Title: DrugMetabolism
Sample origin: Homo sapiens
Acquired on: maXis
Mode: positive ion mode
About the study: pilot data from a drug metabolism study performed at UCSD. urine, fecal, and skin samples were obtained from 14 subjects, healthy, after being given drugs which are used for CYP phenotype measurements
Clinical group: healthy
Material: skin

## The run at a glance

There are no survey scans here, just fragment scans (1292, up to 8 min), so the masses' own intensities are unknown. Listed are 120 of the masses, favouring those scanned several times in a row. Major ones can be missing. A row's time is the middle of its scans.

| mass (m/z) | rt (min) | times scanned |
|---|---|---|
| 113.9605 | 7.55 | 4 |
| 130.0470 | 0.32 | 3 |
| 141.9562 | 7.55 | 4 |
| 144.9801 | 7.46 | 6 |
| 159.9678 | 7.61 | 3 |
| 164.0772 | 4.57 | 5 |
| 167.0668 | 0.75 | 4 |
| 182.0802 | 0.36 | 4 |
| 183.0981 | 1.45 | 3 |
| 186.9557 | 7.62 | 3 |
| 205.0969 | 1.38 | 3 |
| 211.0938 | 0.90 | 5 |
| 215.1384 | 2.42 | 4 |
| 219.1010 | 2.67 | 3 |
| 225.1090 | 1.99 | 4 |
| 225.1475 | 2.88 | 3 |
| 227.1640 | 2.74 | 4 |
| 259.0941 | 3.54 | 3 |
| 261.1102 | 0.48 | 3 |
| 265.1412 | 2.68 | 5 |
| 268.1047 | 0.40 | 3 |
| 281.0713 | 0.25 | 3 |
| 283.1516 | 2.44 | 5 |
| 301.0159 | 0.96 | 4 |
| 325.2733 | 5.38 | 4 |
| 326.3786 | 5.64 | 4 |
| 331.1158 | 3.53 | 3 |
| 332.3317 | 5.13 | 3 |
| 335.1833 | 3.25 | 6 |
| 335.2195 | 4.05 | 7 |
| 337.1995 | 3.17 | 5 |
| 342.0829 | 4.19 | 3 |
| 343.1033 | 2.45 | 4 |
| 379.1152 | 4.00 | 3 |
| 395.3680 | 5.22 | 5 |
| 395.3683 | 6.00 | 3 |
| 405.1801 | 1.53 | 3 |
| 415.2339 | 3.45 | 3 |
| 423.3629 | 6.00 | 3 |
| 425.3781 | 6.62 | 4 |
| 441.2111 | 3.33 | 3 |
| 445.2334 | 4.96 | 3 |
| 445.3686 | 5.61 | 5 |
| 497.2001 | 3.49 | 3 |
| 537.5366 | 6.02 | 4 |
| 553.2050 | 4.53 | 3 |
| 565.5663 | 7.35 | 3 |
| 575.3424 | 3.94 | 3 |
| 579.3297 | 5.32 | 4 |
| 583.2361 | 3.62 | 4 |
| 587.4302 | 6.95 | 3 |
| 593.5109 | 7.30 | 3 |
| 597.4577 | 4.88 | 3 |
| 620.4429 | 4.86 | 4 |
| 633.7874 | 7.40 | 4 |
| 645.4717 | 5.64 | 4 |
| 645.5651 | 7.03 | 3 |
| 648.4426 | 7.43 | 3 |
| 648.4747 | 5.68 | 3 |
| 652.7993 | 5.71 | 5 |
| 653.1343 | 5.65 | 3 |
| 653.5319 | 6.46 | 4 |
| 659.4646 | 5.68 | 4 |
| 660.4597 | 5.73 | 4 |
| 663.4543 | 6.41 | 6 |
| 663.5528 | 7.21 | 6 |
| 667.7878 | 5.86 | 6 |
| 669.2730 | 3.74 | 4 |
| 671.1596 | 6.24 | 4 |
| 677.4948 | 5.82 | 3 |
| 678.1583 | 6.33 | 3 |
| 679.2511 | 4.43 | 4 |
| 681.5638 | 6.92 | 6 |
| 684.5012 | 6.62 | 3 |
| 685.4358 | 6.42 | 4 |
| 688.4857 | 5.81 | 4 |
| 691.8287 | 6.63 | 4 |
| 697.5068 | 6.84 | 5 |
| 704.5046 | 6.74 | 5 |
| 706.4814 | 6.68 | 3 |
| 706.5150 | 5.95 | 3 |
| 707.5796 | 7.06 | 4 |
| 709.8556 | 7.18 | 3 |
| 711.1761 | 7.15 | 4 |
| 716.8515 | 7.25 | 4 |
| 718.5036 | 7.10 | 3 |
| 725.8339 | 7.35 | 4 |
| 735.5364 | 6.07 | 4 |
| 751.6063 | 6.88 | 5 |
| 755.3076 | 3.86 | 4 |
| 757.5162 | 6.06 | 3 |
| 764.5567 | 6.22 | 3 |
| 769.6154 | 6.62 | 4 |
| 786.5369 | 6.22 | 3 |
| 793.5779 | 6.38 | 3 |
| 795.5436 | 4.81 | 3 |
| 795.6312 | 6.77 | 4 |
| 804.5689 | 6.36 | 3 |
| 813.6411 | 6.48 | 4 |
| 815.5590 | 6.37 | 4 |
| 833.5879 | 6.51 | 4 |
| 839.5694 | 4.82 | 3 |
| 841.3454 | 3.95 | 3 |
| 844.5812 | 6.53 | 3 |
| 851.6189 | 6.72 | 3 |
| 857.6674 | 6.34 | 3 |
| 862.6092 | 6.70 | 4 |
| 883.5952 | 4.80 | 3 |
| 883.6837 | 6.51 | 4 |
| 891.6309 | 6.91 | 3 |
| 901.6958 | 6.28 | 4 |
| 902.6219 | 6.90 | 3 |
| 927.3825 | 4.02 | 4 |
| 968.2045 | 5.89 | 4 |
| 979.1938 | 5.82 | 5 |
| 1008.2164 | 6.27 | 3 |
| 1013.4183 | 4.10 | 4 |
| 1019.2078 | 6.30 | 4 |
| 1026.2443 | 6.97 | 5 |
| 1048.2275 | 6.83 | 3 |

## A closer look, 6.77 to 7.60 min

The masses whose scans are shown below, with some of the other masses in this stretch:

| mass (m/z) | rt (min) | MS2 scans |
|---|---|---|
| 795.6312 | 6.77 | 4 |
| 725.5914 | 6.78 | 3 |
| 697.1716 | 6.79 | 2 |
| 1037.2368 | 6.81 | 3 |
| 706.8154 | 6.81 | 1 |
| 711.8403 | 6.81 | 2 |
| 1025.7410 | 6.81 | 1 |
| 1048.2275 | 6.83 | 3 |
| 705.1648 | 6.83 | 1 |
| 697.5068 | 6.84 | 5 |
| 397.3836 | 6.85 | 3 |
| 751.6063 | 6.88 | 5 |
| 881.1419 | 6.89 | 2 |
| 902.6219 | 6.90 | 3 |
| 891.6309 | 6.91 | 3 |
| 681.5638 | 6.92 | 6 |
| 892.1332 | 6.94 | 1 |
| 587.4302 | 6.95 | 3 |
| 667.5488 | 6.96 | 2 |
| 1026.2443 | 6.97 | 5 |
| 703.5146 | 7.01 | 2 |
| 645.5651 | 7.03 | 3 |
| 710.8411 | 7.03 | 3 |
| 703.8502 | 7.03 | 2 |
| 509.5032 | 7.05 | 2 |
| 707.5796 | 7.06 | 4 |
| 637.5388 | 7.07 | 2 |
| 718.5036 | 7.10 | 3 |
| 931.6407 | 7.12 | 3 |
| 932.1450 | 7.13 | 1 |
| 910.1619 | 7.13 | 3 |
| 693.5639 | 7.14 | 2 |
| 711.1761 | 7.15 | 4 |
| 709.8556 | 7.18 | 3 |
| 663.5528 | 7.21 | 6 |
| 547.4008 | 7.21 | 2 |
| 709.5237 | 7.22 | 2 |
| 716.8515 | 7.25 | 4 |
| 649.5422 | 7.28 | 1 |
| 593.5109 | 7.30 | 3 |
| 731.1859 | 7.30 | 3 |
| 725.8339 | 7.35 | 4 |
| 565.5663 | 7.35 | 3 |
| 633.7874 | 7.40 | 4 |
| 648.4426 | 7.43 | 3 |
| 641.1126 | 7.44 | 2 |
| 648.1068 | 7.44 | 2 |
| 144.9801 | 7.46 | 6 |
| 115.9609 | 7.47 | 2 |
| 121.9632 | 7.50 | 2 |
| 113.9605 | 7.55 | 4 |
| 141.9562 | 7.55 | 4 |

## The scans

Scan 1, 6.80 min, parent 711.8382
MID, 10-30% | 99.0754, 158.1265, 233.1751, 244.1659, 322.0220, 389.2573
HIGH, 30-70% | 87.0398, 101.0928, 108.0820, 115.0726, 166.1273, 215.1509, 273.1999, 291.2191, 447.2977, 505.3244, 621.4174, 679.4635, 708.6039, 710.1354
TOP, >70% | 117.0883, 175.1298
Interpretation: By mass alone: 158.1265 C7H16N3O+, 108.0820 C7H10N+.

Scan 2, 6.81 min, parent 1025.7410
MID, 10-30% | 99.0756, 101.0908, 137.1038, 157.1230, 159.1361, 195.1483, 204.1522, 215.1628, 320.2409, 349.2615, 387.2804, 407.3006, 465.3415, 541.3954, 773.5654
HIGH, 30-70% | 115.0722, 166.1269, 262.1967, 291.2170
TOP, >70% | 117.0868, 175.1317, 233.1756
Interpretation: By mass alone: 157.1230 C9H17O2+.

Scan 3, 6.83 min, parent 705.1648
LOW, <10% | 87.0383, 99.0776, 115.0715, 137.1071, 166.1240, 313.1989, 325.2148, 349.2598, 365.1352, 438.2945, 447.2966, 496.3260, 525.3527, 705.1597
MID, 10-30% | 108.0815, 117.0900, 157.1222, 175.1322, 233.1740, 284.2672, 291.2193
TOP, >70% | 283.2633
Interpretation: Tentative formulas, best first: C32H40BrCl2N6O3+ 0.20. By mass alone: 137.1071 C8H13N2+, 108.0815 C7H10N+.

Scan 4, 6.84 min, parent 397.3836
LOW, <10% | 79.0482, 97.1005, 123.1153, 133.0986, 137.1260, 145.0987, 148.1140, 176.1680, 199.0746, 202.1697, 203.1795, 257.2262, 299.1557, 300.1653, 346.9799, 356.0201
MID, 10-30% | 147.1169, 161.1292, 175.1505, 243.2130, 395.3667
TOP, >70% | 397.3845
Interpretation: Tentative composition C29H49+.

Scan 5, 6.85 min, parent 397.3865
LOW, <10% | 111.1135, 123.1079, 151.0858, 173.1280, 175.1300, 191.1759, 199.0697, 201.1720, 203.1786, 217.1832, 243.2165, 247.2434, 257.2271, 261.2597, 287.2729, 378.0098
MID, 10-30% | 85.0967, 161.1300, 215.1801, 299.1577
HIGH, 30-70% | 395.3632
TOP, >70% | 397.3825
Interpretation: Tentative composition C29H49+. A better scan would help confirm this.

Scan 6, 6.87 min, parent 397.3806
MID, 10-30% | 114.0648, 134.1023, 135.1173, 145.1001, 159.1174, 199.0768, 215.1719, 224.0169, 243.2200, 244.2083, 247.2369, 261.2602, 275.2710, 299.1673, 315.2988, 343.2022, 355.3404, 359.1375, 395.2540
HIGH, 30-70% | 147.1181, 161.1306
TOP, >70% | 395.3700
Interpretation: By mass alone: 135.1173 C10H15+.

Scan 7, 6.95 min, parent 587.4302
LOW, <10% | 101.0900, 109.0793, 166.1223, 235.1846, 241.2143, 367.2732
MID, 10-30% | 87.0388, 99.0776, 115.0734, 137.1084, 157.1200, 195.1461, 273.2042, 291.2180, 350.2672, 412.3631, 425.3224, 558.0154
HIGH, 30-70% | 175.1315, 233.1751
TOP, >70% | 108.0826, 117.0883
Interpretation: By mass alone: 137.1084 C8H13N2+.

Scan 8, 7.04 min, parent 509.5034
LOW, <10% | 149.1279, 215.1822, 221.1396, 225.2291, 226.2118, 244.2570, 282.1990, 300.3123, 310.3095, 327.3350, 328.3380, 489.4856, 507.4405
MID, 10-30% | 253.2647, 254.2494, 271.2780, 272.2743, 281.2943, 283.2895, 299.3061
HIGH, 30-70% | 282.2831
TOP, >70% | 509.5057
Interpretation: Ion formula C32H65N2O2+; adduct and structure open. A better scan would help confirm this.

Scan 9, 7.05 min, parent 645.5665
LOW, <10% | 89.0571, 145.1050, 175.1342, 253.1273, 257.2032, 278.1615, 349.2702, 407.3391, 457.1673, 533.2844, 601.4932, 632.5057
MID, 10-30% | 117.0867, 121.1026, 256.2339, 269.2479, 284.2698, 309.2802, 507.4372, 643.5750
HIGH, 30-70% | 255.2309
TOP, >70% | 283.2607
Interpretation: Tentative composition C38H77O7+. (p = 0.57).
Peak formulas, by exact mass:
- 407.3391 C22H47O6+
- 349.2702 C22H37O3+
- 309.2802 C20H37O2+
- 283.2607 C18H35O2+
- 269.2479 C17H33O2+
- 255.2309 C16H31O2+
- 253.1273 C10H21O7+

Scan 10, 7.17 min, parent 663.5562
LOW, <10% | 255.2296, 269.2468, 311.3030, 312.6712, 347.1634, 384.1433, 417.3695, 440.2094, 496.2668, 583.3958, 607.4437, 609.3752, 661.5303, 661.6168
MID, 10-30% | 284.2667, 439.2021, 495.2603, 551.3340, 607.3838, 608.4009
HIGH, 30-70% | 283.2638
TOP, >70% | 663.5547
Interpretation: No confident match or formula.

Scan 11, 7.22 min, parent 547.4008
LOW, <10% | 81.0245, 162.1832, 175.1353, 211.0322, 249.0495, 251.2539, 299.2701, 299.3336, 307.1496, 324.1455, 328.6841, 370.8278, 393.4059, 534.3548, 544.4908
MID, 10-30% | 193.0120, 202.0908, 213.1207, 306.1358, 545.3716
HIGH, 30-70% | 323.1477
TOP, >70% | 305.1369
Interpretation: Tentatively Tris(2-ethylhexyl)trimellitate, CCCCC(CC)COC(=O)c1ccc(C(=O)OCC(CC)CCCC)c(C(=O)OCC(CC)CCCC)c1 or a related isomer (C33H54O6, [M+H]+). (p = 0.54). Likely class: Benzene and substituted derivatives.
Possible structures for C33H54O6 [M+H]+ (probability):
- Tris(2-ethylhexyl)trimellitate, CCCCC(CC)COC(=O)c1ccc(C(=O)OCC(CC)CCCC)c(C(=O)OCC(CC)CCCC)c1 0.35
- trioctyl benzene-1,2,4-tricarboxylate, CCCCCCCCOC(=O)c1ccc(C(=O)OCCCCCCCC)c(C(=O)OCCCCCCCC)c1 0.20
- tris(2-methylheptyl) benzene-1,2,4-tricarboxylate, CCCCCC(C)COC(=O)c1ccc(C(=O)OCC(C)CCCCC)c(C(=O)OCC(C)CCCCC)c1 0.04
- trioctan-2-yl benzene-1,2,4-tricarboxylate, CCCCCCC(C)OC(=O)c1ccc(C(=O)OC(C)CCCCCC)c(C(=O)OC(C)CCCCCC)c1 0.04
- other 0.37
Peak formulas, by exact mass:
- 323.1477 C17H23O6+
- 307.1496 C17H23O5+
- 305.1369 C17H21O5+
- 299.2701 C22H35+
- 193.0120 C9H5O5+

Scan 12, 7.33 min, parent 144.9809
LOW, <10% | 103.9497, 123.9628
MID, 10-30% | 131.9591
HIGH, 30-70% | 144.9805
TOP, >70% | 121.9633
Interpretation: Probably not a sample metabolite as such: iron adduct ion, FeC3H7NO2+. A better scan would help confirm this. (p = 0.93)

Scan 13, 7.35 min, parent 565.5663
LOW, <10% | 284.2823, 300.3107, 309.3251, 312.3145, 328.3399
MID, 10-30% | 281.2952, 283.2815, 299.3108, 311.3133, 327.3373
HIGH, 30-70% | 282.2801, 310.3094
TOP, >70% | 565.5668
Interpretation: Likely N-[2-(hexadecanoylamino)ethyl]octadecanamide, CCCCCCCCCCCCCCCCCC(=O)NCCNC(=O)CCCCCCCCCCCCCCC or a close isomer (C36H72N2O2, [M+H]+). (p = 0.71).
Peak formulas, by exact mass:
- 565.5668 C36H73N2O2+ precursor
- 327.3373 C20H43N2O+
- 310.3094 C20H40NO+
- 309.3251 C20H41N2+
- 282.2801 C18H36NO+
- 281.2952 C18H37N2+

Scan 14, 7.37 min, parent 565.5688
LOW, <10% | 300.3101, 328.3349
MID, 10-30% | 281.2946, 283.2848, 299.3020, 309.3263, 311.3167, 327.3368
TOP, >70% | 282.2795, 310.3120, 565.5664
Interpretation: Likely N-[2-(hexadecanoylamino)ethyl]octadecanamide, CCCCCCCCCCCCCCCCCC(=O)NCCNC(=O)CCCCCCCCCCCCCCC or a close isomer (C36H72N2O2, [M+H]+). (p = 0.72).
Peak formulas, by exact mass:
- 565.5664 C36H73N2O2+ precursor
- 327.3368 C20H43N2O+
- 310.3120 C20H40NO+
- 309.3263 C20H41N2+
- 299.3020 C18H39N2O+
- 282.2795 C18H36NO+
- 281.2946 C18H37N2+

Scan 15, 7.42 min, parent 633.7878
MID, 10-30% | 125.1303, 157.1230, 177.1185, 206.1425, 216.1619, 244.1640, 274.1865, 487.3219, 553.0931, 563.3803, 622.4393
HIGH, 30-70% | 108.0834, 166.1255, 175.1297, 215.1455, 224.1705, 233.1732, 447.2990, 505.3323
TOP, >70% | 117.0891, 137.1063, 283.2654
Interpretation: By mass alone: 157.1230 C9H17O2+, 125.1303 C9H17+.

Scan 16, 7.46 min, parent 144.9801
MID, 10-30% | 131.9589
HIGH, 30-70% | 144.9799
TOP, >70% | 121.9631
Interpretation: Reads as inorganic or metal-containing ion. A better scan would help confirm this. (p = 0.72)

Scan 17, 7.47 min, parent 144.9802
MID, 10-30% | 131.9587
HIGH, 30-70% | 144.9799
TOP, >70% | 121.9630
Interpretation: Reads as inorganic or metal-containing ion. A better scan would help confirm this. (p = 0.65)

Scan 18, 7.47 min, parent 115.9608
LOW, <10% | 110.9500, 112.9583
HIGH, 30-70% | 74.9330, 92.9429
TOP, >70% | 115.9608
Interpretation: Reads as inorganic or metal-containing ion. (p = 0.80)

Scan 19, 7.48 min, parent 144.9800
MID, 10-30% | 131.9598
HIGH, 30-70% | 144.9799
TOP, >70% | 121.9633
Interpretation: Reads as inorganic or metal-containing ion. A better scan would help confirm this. (p = 0.75)

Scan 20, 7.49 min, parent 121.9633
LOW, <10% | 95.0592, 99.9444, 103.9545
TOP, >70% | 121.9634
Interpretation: Reads as inorganic or metal-containing ion. A better scan would help confirm this. (p = 0.78)

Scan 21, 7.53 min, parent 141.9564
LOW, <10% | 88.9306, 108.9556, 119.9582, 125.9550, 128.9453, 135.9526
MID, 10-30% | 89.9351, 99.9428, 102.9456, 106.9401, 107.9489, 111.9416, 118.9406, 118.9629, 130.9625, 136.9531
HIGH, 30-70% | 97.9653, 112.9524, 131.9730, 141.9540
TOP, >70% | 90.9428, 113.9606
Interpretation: Reads as inorganic or metal-containing ion. (p = 0.80)

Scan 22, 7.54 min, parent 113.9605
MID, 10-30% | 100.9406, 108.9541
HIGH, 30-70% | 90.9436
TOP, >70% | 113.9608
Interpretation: Reads as inorganic or metal-containing ion. (p = 0.80)

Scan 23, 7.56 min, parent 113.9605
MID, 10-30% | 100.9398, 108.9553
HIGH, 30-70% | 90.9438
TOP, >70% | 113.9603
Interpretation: Reads as inorganic or metal-containing ion. (p = 0.80)

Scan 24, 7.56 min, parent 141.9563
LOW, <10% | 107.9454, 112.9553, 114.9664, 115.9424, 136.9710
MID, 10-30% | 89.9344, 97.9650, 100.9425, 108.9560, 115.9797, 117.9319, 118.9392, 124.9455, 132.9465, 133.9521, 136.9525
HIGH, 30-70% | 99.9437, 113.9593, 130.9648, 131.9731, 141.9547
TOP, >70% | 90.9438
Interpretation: Reads as inorganic or metal-containing ion. (p = 0.80)

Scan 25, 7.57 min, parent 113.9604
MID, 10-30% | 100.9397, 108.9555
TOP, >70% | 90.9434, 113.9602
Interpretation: Reads as inorganic or metal-containing ion. A better scan would help confirm this. (p = 0.77)

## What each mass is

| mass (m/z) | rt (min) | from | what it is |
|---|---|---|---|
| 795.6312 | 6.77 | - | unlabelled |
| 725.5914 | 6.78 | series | likely a PEG-type polymer or detergent, in a series 44.026 Da apart in neutral mass |
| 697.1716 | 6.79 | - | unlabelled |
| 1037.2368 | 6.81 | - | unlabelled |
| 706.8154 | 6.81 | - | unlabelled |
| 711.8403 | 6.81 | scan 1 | unlabelled |
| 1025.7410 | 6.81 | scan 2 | unlabelled |
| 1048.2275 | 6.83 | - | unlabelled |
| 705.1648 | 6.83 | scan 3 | unlabelled |
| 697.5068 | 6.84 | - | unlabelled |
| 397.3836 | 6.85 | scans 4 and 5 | tentatively C29H49+ |
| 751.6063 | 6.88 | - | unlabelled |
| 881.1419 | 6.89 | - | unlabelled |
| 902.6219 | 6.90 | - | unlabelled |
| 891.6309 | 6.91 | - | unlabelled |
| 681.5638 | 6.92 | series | likely a PEG-type polymer or detergent, in a series 44.026 Da apart in neutral mass |
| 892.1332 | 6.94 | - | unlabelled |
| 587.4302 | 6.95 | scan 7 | unlabelled |
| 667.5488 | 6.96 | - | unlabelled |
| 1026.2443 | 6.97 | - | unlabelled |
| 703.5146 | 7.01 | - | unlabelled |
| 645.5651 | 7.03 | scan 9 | tentatively C38H77O7+ |
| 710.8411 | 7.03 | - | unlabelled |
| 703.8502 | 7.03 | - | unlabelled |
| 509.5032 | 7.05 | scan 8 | probably C32H65N2O2+ |
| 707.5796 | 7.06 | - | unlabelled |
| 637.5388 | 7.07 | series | likely a PEG-type polymer or detergent, in a series 44.026 Da apart in neutral mass |
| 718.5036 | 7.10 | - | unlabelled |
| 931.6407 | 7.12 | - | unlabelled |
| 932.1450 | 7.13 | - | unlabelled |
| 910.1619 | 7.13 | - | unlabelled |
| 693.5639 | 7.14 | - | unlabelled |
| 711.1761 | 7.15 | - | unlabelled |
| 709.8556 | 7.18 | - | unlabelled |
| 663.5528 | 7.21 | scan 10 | unlabelled |
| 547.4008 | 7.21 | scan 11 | tentatively Tris(2-ethylhexyl)trimellitate or an isomer, C33H54O6 [M+H]+, usually a lab contaminant |
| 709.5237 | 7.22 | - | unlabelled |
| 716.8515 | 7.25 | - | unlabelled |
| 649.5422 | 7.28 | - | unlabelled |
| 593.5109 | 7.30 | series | likely a PEG-type polymer or detergent, in a series 44.026 Da apart in neutral mass |
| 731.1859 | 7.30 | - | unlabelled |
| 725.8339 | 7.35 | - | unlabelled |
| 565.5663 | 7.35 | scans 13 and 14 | likely N-[2-(hexadecanoylamino)ethyl]octadecanamide or an isomer, C36H72N2O2 [M+H]+, usually a lab contaminant |
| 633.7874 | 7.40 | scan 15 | unlabelled |
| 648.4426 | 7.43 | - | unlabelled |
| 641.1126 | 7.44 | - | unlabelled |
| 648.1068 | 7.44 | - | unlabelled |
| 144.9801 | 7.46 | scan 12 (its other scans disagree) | probably an iron adduct ion |
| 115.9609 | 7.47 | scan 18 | probably an inorganic or metal-containing ion |
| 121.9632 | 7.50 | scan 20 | probably an inorganic or metal-containing ion |
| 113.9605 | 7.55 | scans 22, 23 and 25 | probably an inorganic or metal-containing ion |
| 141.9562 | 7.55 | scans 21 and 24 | probably an inorganic or metal-containing ion |